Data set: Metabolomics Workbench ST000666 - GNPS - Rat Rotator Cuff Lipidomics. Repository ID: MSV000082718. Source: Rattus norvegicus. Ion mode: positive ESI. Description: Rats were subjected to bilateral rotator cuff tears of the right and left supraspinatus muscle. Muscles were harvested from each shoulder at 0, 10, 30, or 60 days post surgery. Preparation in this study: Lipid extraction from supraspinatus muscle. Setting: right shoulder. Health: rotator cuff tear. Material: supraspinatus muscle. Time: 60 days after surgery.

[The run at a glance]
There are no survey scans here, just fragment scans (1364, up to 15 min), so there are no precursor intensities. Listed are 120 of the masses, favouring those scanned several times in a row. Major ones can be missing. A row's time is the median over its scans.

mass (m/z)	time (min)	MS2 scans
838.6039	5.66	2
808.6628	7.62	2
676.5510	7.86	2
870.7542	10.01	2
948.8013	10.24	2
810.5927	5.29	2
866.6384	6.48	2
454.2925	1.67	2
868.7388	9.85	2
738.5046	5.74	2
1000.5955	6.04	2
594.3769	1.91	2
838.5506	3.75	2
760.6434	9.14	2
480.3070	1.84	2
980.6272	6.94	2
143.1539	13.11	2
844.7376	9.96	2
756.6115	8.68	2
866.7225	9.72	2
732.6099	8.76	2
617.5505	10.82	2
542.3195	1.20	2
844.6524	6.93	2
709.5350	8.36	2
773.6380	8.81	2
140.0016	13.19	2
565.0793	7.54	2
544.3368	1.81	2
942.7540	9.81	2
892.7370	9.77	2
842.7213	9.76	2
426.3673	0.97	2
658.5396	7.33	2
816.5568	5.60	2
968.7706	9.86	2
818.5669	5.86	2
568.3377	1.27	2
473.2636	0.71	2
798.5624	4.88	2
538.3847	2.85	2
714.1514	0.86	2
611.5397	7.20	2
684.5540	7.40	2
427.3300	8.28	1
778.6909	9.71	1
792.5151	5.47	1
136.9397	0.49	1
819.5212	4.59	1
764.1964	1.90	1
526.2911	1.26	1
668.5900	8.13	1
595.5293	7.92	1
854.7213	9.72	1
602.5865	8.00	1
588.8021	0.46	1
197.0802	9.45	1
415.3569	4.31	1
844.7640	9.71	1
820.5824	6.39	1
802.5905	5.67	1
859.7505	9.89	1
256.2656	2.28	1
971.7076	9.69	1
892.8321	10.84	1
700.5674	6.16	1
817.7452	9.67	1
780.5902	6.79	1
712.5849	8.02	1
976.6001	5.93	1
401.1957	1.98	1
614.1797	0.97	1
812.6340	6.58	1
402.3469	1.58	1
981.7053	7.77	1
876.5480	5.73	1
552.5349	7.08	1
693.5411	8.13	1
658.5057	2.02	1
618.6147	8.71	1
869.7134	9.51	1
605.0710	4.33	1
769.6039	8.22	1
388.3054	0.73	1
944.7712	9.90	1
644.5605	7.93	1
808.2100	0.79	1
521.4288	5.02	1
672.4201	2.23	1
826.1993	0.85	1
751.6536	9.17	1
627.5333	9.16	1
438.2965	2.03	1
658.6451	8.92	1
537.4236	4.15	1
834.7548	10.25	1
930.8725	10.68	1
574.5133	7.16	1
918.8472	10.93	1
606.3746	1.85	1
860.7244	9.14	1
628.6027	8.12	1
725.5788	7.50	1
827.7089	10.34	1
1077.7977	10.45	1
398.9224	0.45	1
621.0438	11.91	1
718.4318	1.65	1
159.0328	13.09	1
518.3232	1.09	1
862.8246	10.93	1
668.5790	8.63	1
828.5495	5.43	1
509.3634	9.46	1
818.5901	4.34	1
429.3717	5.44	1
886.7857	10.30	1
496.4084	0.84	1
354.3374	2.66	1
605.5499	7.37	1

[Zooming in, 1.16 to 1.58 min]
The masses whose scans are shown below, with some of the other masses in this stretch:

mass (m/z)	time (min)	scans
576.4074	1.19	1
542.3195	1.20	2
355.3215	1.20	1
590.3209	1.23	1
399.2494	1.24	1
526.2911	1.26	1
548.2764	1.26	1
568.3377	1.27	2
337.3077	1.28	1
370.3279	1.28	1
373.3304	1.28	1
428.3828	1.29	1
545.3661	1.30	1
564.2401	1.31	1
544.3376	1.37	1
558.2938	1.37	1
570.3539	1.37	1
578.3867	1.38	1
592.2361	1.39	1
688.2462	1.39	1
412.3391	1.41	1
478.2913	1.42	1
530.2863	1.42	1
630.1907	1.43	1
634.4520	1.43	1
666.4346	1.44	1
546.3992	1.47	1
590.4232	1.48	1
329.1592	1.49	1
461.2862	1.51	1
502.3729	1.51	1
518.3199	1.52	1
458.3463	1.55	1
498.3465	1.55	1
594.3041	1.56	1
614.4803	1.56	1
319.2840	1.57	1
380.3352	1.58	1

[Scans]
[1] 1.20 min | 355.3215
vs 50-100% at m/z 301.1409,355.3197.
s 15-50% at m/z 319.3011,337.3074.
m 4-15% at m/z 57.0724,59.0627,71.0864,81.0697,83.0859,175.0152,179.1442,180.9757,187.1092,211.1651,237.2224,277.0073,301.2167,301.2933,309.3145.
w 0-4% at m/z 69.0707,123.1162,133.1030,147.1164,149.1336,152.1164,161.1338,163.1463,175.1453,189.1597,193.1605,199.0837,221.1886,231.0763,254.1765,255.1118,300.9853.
Ion formula probably C22H43O3+. This scan alone may not settle the call.

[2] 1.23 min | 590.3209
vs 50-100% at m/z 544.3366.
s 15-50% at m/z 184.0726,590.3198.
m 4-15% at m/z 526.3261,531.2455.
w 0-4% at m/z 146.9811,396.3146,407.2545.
Ion formula probably C30H50NNaO7P+.

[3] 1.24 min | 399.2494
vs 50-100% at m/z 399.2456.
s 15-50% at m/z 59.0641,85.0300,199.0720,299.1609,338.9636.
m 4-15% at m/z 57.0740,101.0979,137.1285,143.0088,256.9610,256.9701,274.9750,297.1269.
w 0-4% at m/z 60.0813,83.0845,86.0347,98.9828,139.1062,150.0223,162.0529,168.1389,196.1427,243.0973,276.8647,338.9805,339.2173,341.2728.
[M+H]+ of C18H39O7P, probably Tri(butoxyethyl)phosphate, CCCCOCCOP(=O)(OCCOCCCC)OCCOCCCC. Confidence 0.86. Likely class: Organic phosphoric acids and derivatives.
Structure candidates for C18H39O7P [M+H]+, most likely first:
Tri(butoxyethyl)phosphate, CCCCOCCOP(=O)(OCCOCCCC)OCCOCCCC, p=0.86
other, p=0.14
Fragment ions:
199.0720: C6H16O5P+
299.1609: C12H28O6P+ (*OP(=O)(OCCOCCCC)OCCOCCCC)
399.2456: precursor

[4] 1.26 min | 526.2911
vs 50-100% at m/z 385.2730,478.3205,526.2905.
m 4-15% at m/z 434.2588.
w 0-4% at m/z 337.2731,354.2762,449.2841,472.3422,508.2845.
LPE 22:6, C27H44NO7P, [M+H]+; lysophosphatidylethanolamine by its class-specific fragments. The chain is known only by its carbons and double bonds.
Fragment ions:
385.2730: C25H37O3+
526.2905: precursor

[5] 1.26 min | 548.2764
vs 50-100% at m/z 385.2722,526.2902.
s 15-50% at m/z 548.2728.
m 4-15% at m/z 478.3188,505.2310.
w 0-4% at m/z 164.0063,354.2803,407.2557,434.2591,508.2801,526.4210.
Appears at about the same time as scan 4, and the two masses fit one molecule, C27H44NO7P, as [M+H]+ there and [M+Na]+ here. Tentatively the lipid LPE 22:6 (C27H44NO7P, [M+Na]+). This ion alone may not settle the call. Confidence 0.69.
Fragment ions:
505.2310: C25H39NaO7P+
548.2728: precursor

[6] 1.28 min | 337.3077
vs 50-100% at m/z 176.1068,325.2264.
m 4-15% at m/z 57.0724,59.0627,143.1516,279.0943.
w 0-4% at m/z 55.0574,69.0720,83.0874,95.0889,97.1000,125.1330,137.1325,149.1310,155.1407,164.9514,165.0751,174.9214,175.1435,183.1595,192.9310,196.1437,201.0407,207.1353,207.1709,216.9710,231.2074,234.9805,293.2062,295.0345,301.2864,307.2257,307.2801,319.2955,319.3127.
Ion formula probably C22H41O2+. Possibly formed in the source. Much of the strong signal is not assigned to this ion.

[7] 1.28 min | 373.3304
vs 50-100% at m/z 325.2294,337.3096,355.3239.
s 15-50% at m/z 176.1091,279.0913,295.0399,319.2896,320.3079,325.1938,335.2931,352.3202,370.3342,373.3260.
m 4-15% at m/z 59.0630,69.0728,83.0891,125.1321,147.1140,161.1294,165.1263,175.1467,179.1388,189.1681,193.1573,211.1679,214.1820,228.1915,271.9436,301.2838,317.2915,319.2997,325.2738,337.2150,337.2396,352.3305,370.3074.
Ion formula probably C22H45O4+. Much of the strong signal is not assigned to this ion.

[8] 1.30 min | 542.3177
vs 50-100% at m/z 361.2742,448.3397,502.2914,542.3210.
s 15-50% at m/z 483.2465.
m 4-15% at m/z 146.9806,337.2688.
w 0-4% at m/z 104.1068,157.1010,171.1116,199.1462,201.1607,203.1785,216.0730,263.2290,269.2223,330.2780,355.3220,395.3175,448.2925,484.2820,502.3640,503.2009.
Ion C26H50NNaO7P+, likely [M+Na]+ of C26H50NO7P; structure open. This scan alone may not settle the call. Confidence 0.72.
Fragment ions:
361.2742: C23H37O3+
448.3397: C25H47NNaO4+
483.2465: C23H41NaO7P+
542.3210: precursor

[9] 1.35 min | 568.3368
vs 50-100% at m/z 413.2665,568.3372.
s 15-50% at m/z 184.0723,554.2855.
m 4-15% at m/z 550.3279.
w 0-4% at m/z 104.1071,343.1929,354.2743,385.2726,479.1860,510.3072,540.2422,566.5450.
Lipid: LPC 22:6 (C30H50NO7P, [M+H]+). Double-bond position and branching are not determined.
Fragment ions:
184.0723: C5H15NO4P+
550.3279: C30H49NO6P+
568.3372: precursor

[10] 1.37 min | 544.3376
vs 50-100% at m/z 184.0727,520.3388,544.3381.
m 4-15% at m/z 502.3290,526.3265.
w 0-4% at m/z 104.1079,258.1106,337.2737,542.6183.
[M+H]+ of LPC 20:4, C28H50NO7P (rule-based lipid annotation). Double-bond position and branching are not determined.
Fragment ions:
184.0727: C5H15NO4P+
502.3290: C26H49NO6P+
526.3265: C28H49NO6P+
544.3381: precursor

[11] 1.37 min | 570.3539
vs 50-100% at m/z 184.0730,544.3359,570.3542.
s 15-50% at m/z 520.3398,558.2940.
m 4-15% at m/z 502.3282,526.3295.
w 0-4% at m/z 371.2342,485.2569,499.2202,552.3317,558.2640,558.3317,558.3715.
Ion formula probably C30H53NO7P+. Confidence 0.74. Likely class: Glycerophospholipids.
Fragment ions:
184.0730: C5H15NO4P+
502.3282: C26H49NO6P+
520.3398: C26H51NO7P+
526.3295: C28H49NO6P+
544.3359: C28H51NO7P+
570.3542: precursor

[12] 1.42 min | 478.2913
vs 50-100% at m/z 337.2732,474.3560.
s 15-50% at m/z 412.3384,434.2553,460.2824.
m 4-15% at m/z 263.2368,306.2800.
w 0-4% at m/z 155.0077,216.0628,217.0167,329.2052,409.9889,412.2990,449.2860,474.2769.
lysophosphatidylethanolamine; LPE 18:2; C23H44NO7P; [M+H]+. Double-bond position and branching are not determined.
Fragment ions:
263.2368: C18H31O+
306.2800: C20H36NO+
337.2732: C21H37O3+
460.2824: C23H43NO6P+

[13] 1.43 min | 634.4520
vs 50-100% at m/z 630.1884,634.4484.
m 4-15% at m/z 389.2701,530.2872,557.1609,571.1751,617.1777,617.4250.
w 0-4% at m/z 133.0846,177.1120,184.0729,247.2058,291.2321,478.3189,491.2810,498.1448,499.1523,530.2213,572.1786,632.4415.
Composition C33H64NO10+; not identified further. This scan alone may not settle the call. Much of the strong signal is not assigned to this ion.

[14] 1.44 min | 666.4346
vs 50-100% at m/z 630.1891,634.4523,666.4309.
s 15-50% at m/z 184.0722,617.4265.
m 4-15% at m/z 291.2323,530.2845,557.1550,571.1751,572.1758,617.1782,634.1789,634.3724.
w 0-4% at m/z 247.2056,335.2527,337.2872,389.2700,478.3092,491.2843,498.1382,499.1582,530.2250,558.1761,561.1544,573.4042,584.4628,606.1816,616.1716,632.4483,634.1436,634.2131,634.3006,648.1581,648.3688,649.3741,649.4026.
Ion formula probably C33H65NO10P+. This scan alone may not settle the call.

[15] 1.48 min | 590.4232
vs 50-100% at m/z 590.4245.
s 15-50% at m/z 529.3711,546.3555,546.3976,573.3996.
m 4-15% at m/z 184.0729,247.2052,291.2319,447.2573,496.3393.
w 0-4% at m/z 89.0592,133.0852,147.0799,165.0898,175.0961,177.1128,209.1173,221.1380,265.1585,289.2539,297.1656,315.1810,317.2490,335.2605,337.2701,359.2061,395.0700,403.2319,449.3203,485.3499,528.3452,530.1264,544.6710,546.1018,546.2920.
Ion formula probably C31H60NO9+. Confidence 0.78.
Fragment ions:
165.0898: C10H13O2+
247.2052: C17H27O+
291.2319: C19H31O2+
403.2319: C20H35O8+
447.2573: C22H39O9+
496.3393: C28H48O7+•
529.3711: C29H53O8+
546.3976: C29H56NO8+
573.3996: C31H57O9+
590.4245: precursor

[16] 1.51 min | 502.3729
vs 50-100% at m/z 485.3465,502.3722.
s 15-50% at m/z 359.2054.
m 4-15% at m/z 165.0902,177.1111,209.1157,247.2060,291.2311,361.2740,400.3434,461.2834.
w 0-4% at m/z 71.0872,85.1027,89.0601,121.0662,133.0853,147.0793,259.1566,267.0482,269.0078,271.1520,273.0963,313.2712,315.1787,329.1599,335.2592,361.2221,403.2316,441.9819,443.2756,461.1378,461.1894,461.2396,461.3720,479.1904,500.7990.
Ion C27H52NO7+, likely [M+NH4]+ of C27H48O7; structure open. Confidence 0.88. Likely class: Benzene and substituted derivatives.
Structure candidates for C27H48O7 [M+NH4]+, most likely first:
CCCCCCC(C)(C)c1ccc(OCCOCCOCCOCCOCCOCCO)cc1, p=0.13
CCCCCCCCCc1ccc(OCCOCCOCCOCCOCCOCCO)cc1, p=0.12
other, p=0.75
Fragment ions:
165.0902: C10H13O2+
209.1157: C12H17O3+
247.2060: C17H27O+
359.2054: C18H31O7+
400.3434: C23H46NO4+
485.3465: C27H49O7+
502.3722: precursor

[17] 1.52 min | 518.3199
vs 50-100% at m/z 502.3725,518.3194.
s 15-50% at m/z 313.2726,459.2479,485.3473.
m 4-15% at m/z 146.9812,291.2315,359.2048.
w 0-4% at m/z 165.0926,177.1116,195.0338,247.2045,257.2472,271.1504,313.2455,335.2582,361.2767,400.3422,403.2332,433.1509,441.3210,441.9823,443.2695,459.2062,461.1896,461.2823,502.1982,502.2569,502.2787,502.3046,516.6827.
Composition C24H50NNaO7P+; not identified further.

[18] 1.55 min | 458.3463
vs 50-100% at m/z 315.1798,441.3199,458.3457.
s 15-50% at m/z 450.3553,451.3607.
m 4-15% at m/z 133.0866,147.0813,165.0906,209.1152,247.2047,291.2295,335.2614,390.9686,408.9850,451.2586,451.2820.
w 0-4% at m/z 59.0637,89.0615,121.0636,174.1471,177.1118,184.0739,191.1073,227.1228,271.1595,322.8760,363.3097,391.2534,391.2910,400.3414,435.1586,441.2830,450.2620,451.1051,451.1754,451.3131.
Ion C25H48NO6+, likely [M+NH4]+ of C25H44O6; structure open. This scan alone may not settle the call. Confidence 0.87.
Structure candidates for C25H44O6 [M+NH4]+, most likely first:
CCCCCCCCCc1ccc(OCCOCCOCCOCCOCCO)cc1, p=0.16
CCCCCCC(C)(C)c1ccc(OCCOCCOCCOCCOCCO)cc1, p=0.05
other, p=0.79
Fragment ions:
147.0813: C10H11O+
165.0906: C10H13O2+
247.2047: C17H27O+
315.1798: C16H27O6+
441.3199: C25H45O6+
458.3457: precursor

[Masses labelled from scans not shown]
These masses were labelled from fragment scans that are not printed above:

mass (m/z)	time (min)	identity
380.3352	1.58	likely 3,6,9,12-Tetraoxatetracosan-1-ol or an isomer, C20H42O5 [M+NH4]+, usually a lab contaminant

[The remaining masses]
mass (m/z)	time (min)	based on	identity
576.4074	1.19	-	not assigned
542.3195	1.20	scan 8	probably C26H50NO7P [M+Na]+
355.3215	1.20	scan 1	tentatively C22H43O3+
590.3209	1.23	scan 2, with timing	probably [M+Na]+ of the molecule that gives 568.3377 (LPC 22:6)
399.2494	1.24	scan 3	likely Tri(butoxyethyl)phosphate, C18H39O7P [M+H]+, usually a lab contaminant
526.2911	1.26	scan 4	LPE 22:6, C27H44NO7P [M+H]+
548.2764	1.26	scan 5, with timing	probably [M+Na]+ of the molecule that gives 526.2911 (LPE 22:6)
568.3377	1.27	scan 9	LPC 22:6, C30H50NO7P [M+H]+
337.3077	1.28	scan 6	tentatively C22H41O2+ (the spectrum may be mixed)
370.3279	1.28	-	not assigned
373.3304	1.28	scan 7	tentatively C22H45O4+ (the spectrum may be mixed)
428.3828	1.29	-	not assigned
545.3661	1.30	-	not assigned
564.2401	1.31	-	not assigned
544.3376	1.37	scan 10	LPC 20:4, C28H50NO7P [M+H]+
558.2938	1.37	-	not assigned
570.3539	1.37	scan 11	tentatively C30H53NO7P+
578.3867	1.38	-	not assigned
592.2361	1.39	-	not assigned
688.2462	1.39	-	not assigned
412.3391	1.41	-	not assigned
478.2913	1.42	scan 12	LPE 18:2, C23H44NO7P [M+H]+
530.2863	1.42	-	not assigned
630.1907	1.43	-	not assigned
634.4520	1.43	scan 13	probably C33H64NO10+ (the spectrum may be mixed), in a PEG-type series, so probably a contaminant
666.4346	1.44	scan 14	tentatively C33H65NO10P+
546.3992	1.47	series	likely a PEG-type polymer or detergent, in a series 44.026 Da apart in neutral mass
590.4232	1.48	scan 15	tentatively C31H60NO9+, in a PEG-type series, so probably a contaminant
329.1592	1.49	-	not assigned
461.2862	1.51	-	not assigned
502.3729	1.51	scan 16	probably C27H48O7 [M+NH4]+, in a PEG-type series, so probably a contaminant
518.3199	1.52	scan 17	probably C24H50NNaO7P+
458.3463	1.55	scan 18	probably C25H44O6 [M+NH4]+, in a PEG-type series, so probably a contaminant
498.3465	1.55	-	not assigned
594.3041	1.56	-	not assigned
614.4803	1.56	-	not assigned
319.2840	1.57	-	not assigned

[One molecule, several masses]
- At 1.26 min, 2 masses probably come from one molecule, LPE 22:6 (C27H44NO7P): 526.2911 [M+H]+ and 548.2764 [M+Na]+.
- At 1.27 min, 2 masses probably come from one molecule, LPC 22:6 (C30H50NO7P): 568.3377 [M+H]+ and 590.3209 [M+Na]+.